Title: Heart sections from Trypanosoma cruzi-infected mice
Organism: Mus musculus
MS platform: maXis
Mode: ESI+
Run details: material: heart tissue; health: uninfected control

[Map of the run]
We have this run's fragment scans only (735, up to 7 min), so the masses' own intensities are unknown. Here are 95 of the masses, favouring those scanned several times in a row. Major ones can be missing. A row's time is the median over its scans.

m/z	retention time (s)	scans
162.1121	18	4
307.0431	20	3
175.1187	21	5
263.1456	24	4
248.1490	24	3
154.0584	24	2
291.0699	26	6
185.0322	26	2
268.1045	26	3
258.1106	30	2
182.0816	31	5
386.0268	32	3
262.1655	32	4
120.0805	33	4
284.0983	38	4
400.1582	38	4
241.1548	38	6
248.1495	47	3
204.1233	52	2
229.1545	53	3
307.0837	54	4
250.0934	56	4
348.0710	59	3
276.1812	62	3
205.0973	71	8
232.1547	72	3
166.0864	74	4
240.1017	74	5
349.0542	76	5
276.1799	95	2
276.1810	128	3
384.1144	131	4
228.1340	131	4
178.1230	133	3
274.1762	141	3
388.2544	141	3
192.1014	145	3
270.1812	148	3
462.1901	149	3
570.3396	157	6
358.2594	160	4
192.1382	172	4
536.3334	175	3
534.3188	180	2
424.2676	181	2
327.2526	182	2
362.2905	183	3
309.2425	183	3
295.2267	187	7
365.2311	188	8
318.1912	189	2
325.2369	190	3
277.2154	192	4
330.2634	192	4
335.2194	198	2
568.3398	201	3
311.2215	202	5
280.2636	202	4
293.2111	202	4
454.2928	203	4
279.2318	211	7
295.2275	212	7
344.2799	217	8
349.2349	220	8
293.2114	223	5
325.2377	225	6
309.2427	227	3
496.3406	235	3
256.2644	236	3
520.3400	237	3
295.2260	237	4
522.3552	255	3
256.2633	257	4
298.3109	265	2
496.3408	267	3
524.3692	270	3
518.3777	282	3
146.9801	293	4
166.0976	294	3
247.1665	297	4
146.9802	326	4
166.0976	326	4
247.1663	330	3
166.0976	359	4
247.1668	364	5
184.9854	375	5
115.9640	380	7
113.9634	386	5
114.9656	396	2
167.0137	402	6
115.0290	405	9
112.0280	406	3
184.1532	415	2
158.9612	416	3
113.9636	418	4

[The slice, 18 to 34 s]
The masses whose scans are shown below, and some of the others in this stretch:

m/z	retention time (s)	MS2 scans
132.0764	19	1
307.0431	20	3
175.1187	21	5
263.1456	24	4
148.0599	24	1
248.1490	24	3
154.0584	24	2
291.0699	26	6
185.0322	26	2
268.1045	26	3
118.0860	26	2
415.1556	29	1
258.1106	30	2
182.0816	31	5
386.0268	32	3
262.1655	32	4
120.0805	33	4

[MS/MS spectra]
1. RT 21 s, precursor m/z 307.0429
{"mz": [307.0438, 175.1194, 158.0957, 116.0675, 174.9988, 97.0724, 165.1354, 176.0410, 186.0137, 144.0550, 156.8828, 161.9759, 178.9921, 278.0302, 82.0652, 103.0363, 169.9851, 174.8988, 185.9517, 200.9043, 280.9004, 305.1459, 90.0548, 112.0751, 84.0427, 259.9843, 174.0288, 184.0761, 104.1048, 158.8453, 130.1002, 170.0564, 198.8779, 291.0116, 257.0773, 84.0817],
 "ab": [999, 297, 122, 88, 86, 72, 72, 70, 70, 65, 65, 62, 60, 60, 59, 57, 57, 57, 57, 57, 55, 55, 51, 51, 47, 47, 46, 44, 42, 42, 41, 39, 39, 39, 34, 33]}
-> Small ions: 144.0550 C8H6N3+, 90.0548 C3H8NO2+, 84.0817 C5H10N+, 82.0652 C5H8N+.

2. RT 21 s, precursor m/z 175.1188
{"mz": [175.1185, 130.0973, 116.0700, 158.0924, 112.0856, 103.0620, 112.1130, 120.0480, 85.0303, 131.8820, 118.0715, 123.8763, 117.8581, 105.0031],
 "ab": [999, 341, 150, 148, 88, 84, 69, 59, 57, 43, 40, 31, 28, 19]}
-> Likely Arginine, NC(N)=NCCCC(N)C(=O)O or a close isomer (C6H14N4O2, [M+H]+). Estimated probability 0.83. Class: Carboxylic acids and derivatives.
Fragment ions: m/z 175.1185 precursor | m/z 158.0924 C6H12N3O2+ | m/z 130.0973 C5H12N3O+ | m/z 116.0700 C5H10NO2+
Possible structures for C6H14N4O2 [M+H]+ (probability): Arginine, NC(N)=NCCCC(N)C(=O)O (42%) | other (58%)

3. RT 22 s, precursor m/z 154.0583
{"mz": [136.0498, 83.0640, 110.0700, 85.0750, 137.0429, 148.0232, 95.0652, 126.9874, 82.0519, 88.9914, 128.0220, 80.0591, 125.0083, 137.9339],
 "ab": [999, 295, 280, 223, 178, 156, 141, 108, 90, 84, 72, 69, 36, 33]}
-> Tentative composition C4H9N3NaO2+. This scan alone may not settle the call.

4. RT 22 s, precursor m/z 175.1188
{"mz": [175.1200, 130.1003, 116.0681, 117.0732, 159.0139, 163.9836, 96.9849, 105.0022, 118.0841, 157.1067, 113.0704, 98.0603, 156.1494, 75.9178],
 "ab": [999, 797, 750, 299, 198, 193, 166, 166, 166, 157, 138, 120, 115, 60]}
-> Tentative composition C6H15N4O2+.

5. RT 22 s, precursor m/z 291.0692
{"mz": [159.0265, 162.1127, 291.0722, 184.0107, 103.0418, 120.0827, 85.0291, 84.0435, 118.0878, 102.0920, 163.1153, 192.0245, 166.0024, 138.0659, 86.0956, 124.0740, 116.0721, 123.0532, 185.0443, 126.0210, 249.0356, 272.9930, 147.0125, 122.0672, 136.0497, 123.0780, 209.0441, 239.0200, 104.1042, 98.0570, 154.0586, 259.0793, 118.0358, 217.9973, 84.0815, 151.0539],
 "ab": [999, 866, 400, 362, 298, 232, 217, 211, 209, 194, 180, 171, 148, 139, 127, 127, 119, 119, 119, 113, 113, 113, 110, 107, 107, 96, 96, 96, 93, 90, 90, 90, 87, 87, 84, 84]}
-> [M+Na]+ of C10H12N4O5; best candidate, uncertain: Inosine, O=c1nc[nH]c2c1ncn2C1OC(CO)C(O)C1O. Estimated probability 0.69. Class: Purine nucleosides. This scan alone may not settle the call.
Fragment ions: m/z 291.0722 precursor | m/z 249.0356 C8H8N3NaO5+• | m/z 192.0245 C5H5N4NaO3+• | m/z 154.0586 C4H9N3NaO2+ | m/z 138.0659 C6H8N3O+ | m/z 136.0497 C6H6N3O+ | m/z 123.0532 C4H8N2NaO+ | m/z 103.0418 C7H5N+• | m/z 85.0291 C4H5O2+ | m/z 84.0815 C5H10N+ | m/z 84.0435 C4H6NO+
Possible structures for C10H12N4O5 [M+Na]+ (probability): Inosine, O=c1nc[nH]c2c1ncn2C1OC(CO)C(O)C1O (69%) | Allopurinol riboside, OCC1OC(n2ncc3c(O)ncnc32)C(O)C1O (4%) | other (27%)

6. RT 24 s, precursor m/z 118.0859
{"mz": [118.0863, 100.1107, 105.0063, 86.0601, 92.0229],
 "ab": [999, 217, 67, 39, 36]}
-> Tentative composition C5H12NO2+. Possibly formed in the source.

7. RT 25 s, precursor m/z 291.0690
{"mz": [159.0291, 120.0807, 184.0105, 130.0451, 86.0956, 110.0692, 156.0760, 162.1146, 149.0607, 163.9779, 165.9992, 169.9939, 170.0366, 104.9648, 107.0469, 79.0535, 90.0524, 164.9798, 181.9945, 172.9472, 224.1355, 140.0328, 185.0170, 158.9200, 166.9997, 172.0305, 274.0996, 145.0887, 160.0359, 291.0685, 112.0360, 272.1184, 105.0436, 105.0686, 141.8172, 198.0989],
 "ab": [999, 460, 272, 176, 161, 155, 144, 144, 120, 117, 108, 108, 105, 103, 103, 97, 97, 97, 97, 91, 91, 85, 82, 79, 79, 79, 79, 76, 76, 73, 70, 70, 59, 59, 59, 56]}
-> [M+Na]+ of C10H12N4O5; best candidate, uncertain: Inosine, O=c1nc[nH]c2c1ncn2C1OC(CO)C(O)C1O. Estimated probability 0.68. Class: Purine nucleosides. This scan alone may not settle the call.
Fragment ions: m/z 291.0685 precursor | m/z 185.0170 C4H6N2NaO5+ | m/z 165.9992 C4H3N2NaO4+• | m/z 156.0760 C6H10N3O2+ | m/z 120.0807 C8H10N+ | m/z 112.0360 C3H7NNaO2+ | m/z 107.0469 C5H8NaO+ | m/z 105.0436 C6H5N2+ | m/z 79.0535 C6H7+
Possible structures for C10H12N4O5 [M+Na]+ (probability): Inosine, O=c1nc[nH]c2c1ncn2C1OC(CO)C(O)C1O (68%) | Allopurinol riboside, OCC1OC(n2ncc3c(O)ncnc32)C(O)C1O (4%) | other (28%)

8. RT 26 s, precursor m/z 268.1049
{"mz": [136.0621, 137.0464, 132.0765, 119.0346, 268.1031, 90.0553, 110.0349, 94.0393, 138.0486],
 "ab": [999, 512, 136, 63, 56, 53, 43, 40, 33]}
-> Likely Adenosine, Nc1ncnc2c1ncn2C1OC(CO)C(O)C1O (C10H13N5O4, [M+H]+). Estimated probability 0.81. Class: Purine nucleosides.
Fragment ions: m/z 268.1031 precursor | m/z 137.0464 C5H5N4O+ | m/z 136.0621 C5H6N5+ protonated adenine | m/z 132.0765 C4H10N3O2+ | m/z 110.0349 C4H4N3O+ | m/z 90.0553 C3H8NO2+
Possible structures for C10H13N5O4 [M+H]+ (probability): Adenosine, Nc1ncnc2c1ncn2C1OC(CO)C(O)C1O (81%) | other (19%)

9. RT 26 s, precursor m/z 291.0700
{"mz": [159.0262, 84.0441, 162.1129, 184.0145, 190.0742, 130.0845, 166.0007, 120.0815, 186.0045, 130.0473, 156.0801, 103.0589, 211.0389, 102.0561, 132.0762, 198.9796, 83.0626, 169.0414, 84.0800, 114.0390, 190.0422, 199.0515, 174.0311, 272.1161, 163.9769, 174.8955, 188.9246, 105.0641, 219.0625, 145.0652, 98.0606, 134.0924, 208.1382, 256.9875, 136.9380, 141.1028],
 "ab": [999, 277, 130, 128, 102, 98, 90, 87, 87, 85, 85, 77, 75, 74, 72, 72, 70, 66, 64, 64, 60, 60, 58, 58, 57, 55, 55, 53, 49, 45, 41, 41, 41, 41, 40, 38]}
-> [M+Na]+ of C10H12N4O5; best candidate, uncertain: Inosine, O=c1nc[nH]c2c1ncn2C1OC(CO)C(O)C1O. Estimated probability 0.69. Class: Purine nucleosides. This scan alone may not settle the call.
Fragment ions: m/z 159.0262 C4H8NaO5+ | m/z 132.0762 C4H10N3O2+ | m/z 120.0815 C8H10N+ | m/z 98.0606 C5H8NO+ | m/z 84.0800 C5H10N+ | m/z 84.0441 C4H6NO+
Possible structures for C10H12N4O5 [M+Na]+ (probability): Inosine, O=c1nc[nH]c2c1ncn2C1OC(CO)C(O)C1O (69%) | Allopurinol riboside, OCC1OC(n2ncc3c(O)ncnc32)C(O)C1O (4%) | other (27%)

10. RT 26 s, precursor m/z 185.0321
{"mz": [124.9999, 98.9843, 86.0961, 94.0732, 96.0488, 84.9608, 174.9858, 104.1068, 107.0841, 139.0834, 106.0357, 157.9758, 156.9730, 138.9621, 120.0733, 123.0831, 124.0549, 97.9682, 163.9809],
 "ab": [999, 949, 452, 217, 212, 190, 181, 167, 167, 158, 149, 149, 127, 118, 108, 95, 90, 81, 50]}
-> Tentative composition C5H10KN2O3+. Another ion of the same compound would help confirm this.

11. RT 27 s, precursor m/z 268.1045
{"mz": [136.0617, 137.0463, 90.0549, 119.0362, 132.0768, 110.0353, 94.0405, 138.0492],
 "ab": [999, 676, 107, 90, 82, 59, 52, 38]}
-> Likely Adenosine, Nc1ncnc2c1ncn2C1OC(CO)C(O)C1O (C10H13N5O4, [M+H]+). Estimated probability 0.81. Class: Purine nucleosides.
Fragment ions: m/z 137.0463 C5H5N4O+ | m/z 136.0617 C5H6N5+ protonated adenine | m/z 132.0768 C4H10N3O2+ | m/z 110.0353 C4H4N3O+ | m/z 94.0405 C4H4N3+ | m/z 90.0549 C3H8NO2+
Possible structures for C10H13N5O4 [M+H]+ (probability): Adenosine, Nc1ncnc2c1ncn2C1OC(CO)C(O)C1O (81%) | other (19%)

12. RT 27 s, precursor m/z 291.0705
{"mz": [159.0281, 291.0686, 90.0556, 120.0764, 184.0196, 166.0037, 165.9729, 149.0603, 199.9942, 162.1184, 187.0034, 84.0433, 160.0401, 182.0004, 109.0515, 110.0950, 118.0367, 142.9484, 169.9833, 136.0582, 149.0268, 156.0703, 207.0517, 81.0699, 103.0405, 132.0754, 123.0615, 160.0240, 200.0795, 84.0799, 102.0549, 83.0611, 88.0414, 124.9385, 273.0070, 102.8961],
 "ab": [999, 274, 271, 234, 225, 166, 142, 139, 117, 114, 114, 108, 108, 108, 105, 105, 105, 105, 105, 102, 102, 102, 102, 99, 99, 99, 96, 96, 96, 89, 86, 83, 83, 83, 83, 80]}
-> [M+Na]+ of C10H12N4O5; best candidate, uncertain: Inosine, O=c1nc[nH]c2c1ncn2C1OC(CO)C(O)C1O. This scan alone may not settle the call. Estimated probability 0.64.
Fragment ions: m/z 291.0686 precursor | m/z 207.0517 C8H7N4O3+ | m/z 200.0795 C9H11N3NaO+ | m/z 169.9833 C4N3O5+ | m/z 160.0401 C9H6NO2+ | m/z 160.0240 C5H6NO5+ | m/z 159.0281 C5H4N4NaO+ | m/z 118.0367 C4H5N3Na+ | m/z 109.0515 C4H5N4+ | m/z 102.0549 C4H8NO2+ | m/z 90.0556 C3H8NO2+ | m/z 84.0799 C5H10N+ | m/z 83.0611 C4H7N2+ | m/z 81.0699 C6H9+
Possible structures for C10H12N4O5 [M+Na]+ (probability): Inosine, O=c1nc[nH]c2c1ncn2C1OC(CO)C(O)C1O (64%) | Allopurinol riboside, OCC1OC(n2ncc3c(O)ncnc32)C(O)C1O (3%) | other (33%)

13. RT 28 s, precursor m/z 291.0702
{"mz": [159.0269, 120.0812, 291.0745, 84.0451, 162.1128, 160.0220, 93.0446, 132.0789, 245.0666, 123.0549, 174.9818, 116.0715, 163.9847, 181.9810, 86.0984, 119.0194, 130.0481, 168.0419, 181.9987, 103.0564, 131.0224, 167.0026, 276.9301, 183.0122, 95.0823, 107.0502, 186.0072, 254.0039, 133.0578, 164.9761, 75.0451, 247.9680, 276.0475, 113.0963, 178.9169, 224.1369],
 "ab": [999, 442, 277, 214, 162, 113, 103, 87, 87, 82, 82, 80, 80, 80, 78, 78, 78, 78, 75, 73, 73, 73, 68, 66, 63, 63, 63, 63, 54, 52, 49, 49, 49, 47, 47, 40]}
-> [M+Na]+ of C10H12N4O5; best candidate, uncertain: Inosine, O=c1nc[nH]c2c1ncn2C1OC(CO)C(O)C1O. This scan alone may not settle the call. Estimated probability 0.66.
Fragment ions: m/z 181.9810 C3HN3NaO5+ | m/z 168.0419 C9H7NNaO+ | m/z 160.0220 C3H7NNaO5+ | m/z 132.0789 C7H11NNa+ | m/z 131.0224 C5H4N2NaO+ | m/z 123.0549 C6H7N2O+ | m/z 120.0812 C8H10N+ | m/z 116.0715 C5H10NO2+ | m/z 93.0446 C5H5N2+ | m/z 84.0451 C4H6NO+ | m/z 75.0451 C3H7O2+
Possible structures for C10H12N4O5 [M+Na]+ (probability): Inosine, O=c1nc[nH]c2c1ncn2C1OC(CO)C(O)C1O (66%) | Allopurinol riboside, OCC1OC(n2ncc3c(O)ncnc32)C(O)C1O (3%) | other (31%)

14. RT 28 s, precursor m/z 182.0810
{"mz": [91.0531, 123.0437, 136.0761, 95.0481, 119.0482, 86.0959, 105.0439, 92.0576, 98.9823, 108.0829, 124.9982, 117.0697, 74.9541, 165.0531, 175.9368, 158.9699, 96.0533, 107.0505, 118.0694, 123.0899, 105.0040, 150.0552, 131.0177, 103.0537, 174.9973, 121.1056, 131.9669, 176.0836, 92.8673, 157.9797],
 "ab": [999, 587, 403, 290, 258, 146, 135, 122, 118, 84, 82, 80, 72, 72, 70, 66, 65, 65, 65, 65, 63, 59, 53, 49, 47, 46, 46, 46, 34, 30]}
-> Likely Tyrosine, NC(Cc1ccc(O)cc1)C(=O)O (C9H11NO3, [M+H]+). Estimated probability 0.85. Class: Carboxylic acids and derivatives.
Fragment ions: m/z 150.0552 C8H8NO2+ | m/z 136.0761 C8H10NO+ tyrosine immonium | m/z 123.0437 C7H7O2+ | m/z 119.0482 C8H7O+ | m/z 103.0537 C8H7+ | m/z 95.0481 C6H7O+ | m/z 91.0531 C7H7+ benzyl/tropylium
Possible structures for C9H11NO3 [M+H]+ (probability): Tyrosine, NC(Cc1ccc(O)cc1)C(=O)O (85%) | other (15%)

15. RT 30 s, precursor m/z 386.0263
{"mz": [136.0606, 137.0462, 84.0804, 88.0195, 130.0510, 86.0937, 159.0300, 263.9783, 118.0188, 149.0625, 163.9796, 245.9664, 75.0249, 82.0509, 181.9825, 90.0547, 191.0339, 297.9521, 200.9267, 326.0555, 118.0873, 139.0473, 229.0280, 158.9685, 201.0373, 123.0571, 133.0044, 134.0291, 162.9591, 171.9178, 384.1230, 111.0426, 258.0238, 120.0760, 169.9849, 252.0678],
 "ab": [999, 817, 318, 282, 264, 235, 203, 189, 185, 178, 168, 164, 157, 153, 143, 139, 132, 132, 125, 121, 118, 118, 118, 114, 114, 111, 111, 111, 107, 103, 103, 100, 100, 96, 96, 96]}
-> Small ions: 90.0547 C3H8NO2+, 84.0804 C5H10N+.

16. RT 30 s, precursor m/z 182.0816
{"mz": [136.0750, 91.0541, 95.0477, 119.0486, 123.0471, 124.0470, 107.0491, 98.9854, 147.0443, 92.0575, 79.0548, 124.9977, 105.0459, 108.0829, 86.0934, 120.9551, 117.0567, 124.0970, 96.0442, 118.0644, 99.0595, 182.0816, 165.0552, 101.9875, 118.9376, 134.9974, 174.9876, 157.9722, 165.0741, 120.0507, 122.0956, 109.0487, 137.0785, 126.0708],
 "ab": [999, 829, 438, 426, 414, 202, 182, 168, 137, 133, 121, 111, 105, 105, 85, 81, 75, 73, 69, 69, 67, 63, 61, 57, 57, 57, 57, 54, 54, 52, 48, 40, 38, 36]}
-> Likely Tyrosine, NC(Cc1ccc(O)cc1)C(=O)O (C9H11NO3, [M+H]+). Estimated probability 0.87. Class: Carboxylic acids and derivatives.
Fragment ions: m/z 182.0816 precursor | m/z 165.0552 C9H9O3+ | m/z 147.0443 C9H7O2+ | m/z 136.0750 C8H10NO+ tyrosine immonium | m/z 119.0486 C8H7O+ | m/z 118.0644 C8H8N+ | m/z 107.0491 C7H7O+ hydroxybenzyl | m/z 96.0442 C5H6NO+ | m/z 91.0541 C7H7+ benzyl/tropylium | m/z 79.0548 C6H7+
Possible structures for C9H11NO3 [M+H]+ (probability): Tyrosine, NC(Cc1ccc(O)cc1)C(=O)O (87%) | other (13%)

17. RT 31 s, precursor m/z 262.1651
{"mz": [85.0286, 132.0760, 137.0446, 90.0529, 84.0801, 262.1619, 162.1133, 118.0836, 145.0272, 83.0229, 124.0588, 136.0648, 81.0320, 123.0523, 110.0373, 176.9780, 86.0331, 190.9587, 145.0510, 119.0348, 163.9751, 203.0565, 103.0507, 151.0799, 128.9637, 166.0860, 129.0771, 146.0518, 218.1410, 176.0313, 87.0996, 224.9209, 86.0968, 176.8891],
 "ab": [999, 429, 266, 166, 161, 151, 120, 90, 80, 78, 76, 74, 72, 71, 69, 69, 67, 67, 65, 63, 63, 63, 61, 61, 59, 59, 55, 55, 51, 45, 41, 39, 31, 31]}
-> C12H24NO5+; most likely C12H23NO5 as [M+H]+. No structure assigned. This scan alone may not settle the call. Estimated probability 0.80.
Fragment ions: m/z 262.1619 precursor | m/z 166.0860 C9H12NO2+ | m/z 162.1133 C7H16NO3+ | m/z 137.0446 C4H9O5+ | m/z 119.0348 C4H7O4+ | m/z 85.0286 C4H5O2+ | m/z 84.0801 C5H10N+

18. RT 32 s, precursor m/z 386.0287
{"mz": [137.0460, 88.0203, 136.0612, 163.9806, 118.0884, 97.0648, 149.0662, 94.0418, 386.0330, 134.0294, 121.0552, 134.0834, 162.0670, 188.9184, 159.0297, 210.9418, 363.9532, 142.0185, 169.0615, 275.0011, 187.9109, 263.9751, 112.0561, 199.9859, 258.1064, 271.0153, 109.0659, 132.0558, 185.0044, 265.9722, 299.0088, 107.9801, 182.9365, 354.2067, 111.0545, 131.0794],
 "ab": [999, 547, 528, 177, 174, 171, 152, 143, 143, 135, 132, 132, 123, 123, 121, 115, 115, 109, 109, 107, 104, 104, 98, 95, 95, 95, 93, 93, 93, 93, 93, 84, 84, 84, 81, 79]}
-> Ranked ion formulas (unconfirmed): C13H12N3O9S+, score 0.46.

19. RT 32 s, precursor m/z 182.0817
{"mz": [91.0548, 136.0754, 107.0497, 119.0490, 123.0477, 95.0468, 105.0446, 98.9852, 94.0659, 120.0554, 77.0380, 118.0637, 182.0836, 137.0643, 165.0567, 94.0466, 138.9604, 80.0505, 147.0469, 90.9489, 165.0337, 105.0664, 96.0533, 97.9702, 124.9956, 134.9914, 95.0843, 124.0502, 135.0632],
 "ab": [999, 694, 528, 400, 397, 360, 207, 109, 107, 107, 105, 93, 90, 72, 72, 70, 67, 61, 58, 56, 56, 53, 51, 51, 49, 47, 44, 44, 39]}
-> Likely Tyrosine, NC(Cc1ccc(O)cc1)C(=O)O (C9H11NO3, [M+H]+). Estimated probability 0.85. Class: Carboxylic acids and derivatives. This scan alone may not settle the call.
Fragment ions: m/z 136.0754 C8H10NO+ tyrosine immonium | m/z 119.0490 C8H7O+ | m/z 107.0497 C7H7O+ hydroxybenzyl | m/z 95.0843 C7H11+ | m/z 94.0659 C6H8N+ | m/z 91.0548 C7H7+ benzyl/tropylium | m/z 80.0505 C5H6N+ | m/z 77.0380 C6H5+ phenyl
Possible structures for C9H11NO3 [M+H]+ (probability): Tyrosine, NC(Cc1ccc(O)cc1)C(=O)O (85%) | other (15%)

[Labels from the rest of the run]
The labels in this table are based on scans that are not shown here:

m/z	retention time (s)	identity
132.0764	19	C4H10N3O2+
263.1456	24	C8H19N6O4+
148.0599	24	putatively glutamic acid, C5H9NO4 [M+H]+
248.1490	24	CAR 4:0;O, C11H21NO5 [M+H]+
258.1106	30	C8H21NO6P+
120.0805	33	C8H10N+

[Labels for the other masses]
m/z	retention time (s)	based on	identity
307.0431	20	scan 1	unknown
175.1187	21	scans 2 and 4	likely Arginine or an isomer, C6H14N4O2 [M+H]+
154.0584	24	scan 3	tentatively C4H9N3NaO2+
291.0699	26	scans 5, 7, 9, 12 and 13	tentatively Inosine, C10H12N4O5 [M+Na]+
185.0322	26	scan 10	tentatively C5H10KN2O3+
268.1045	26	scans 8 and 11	likely Adenosine, C10H13N5O4 [M+H]+
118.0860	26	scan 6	tentatively C5H12NO2+
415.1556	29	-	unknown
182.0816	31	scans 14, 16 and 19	likely Tyrosine, C9H11NO3 [M+H]+
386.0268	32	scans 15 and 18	unknown
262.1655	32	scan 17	probably C12H23NO5 [M+H]+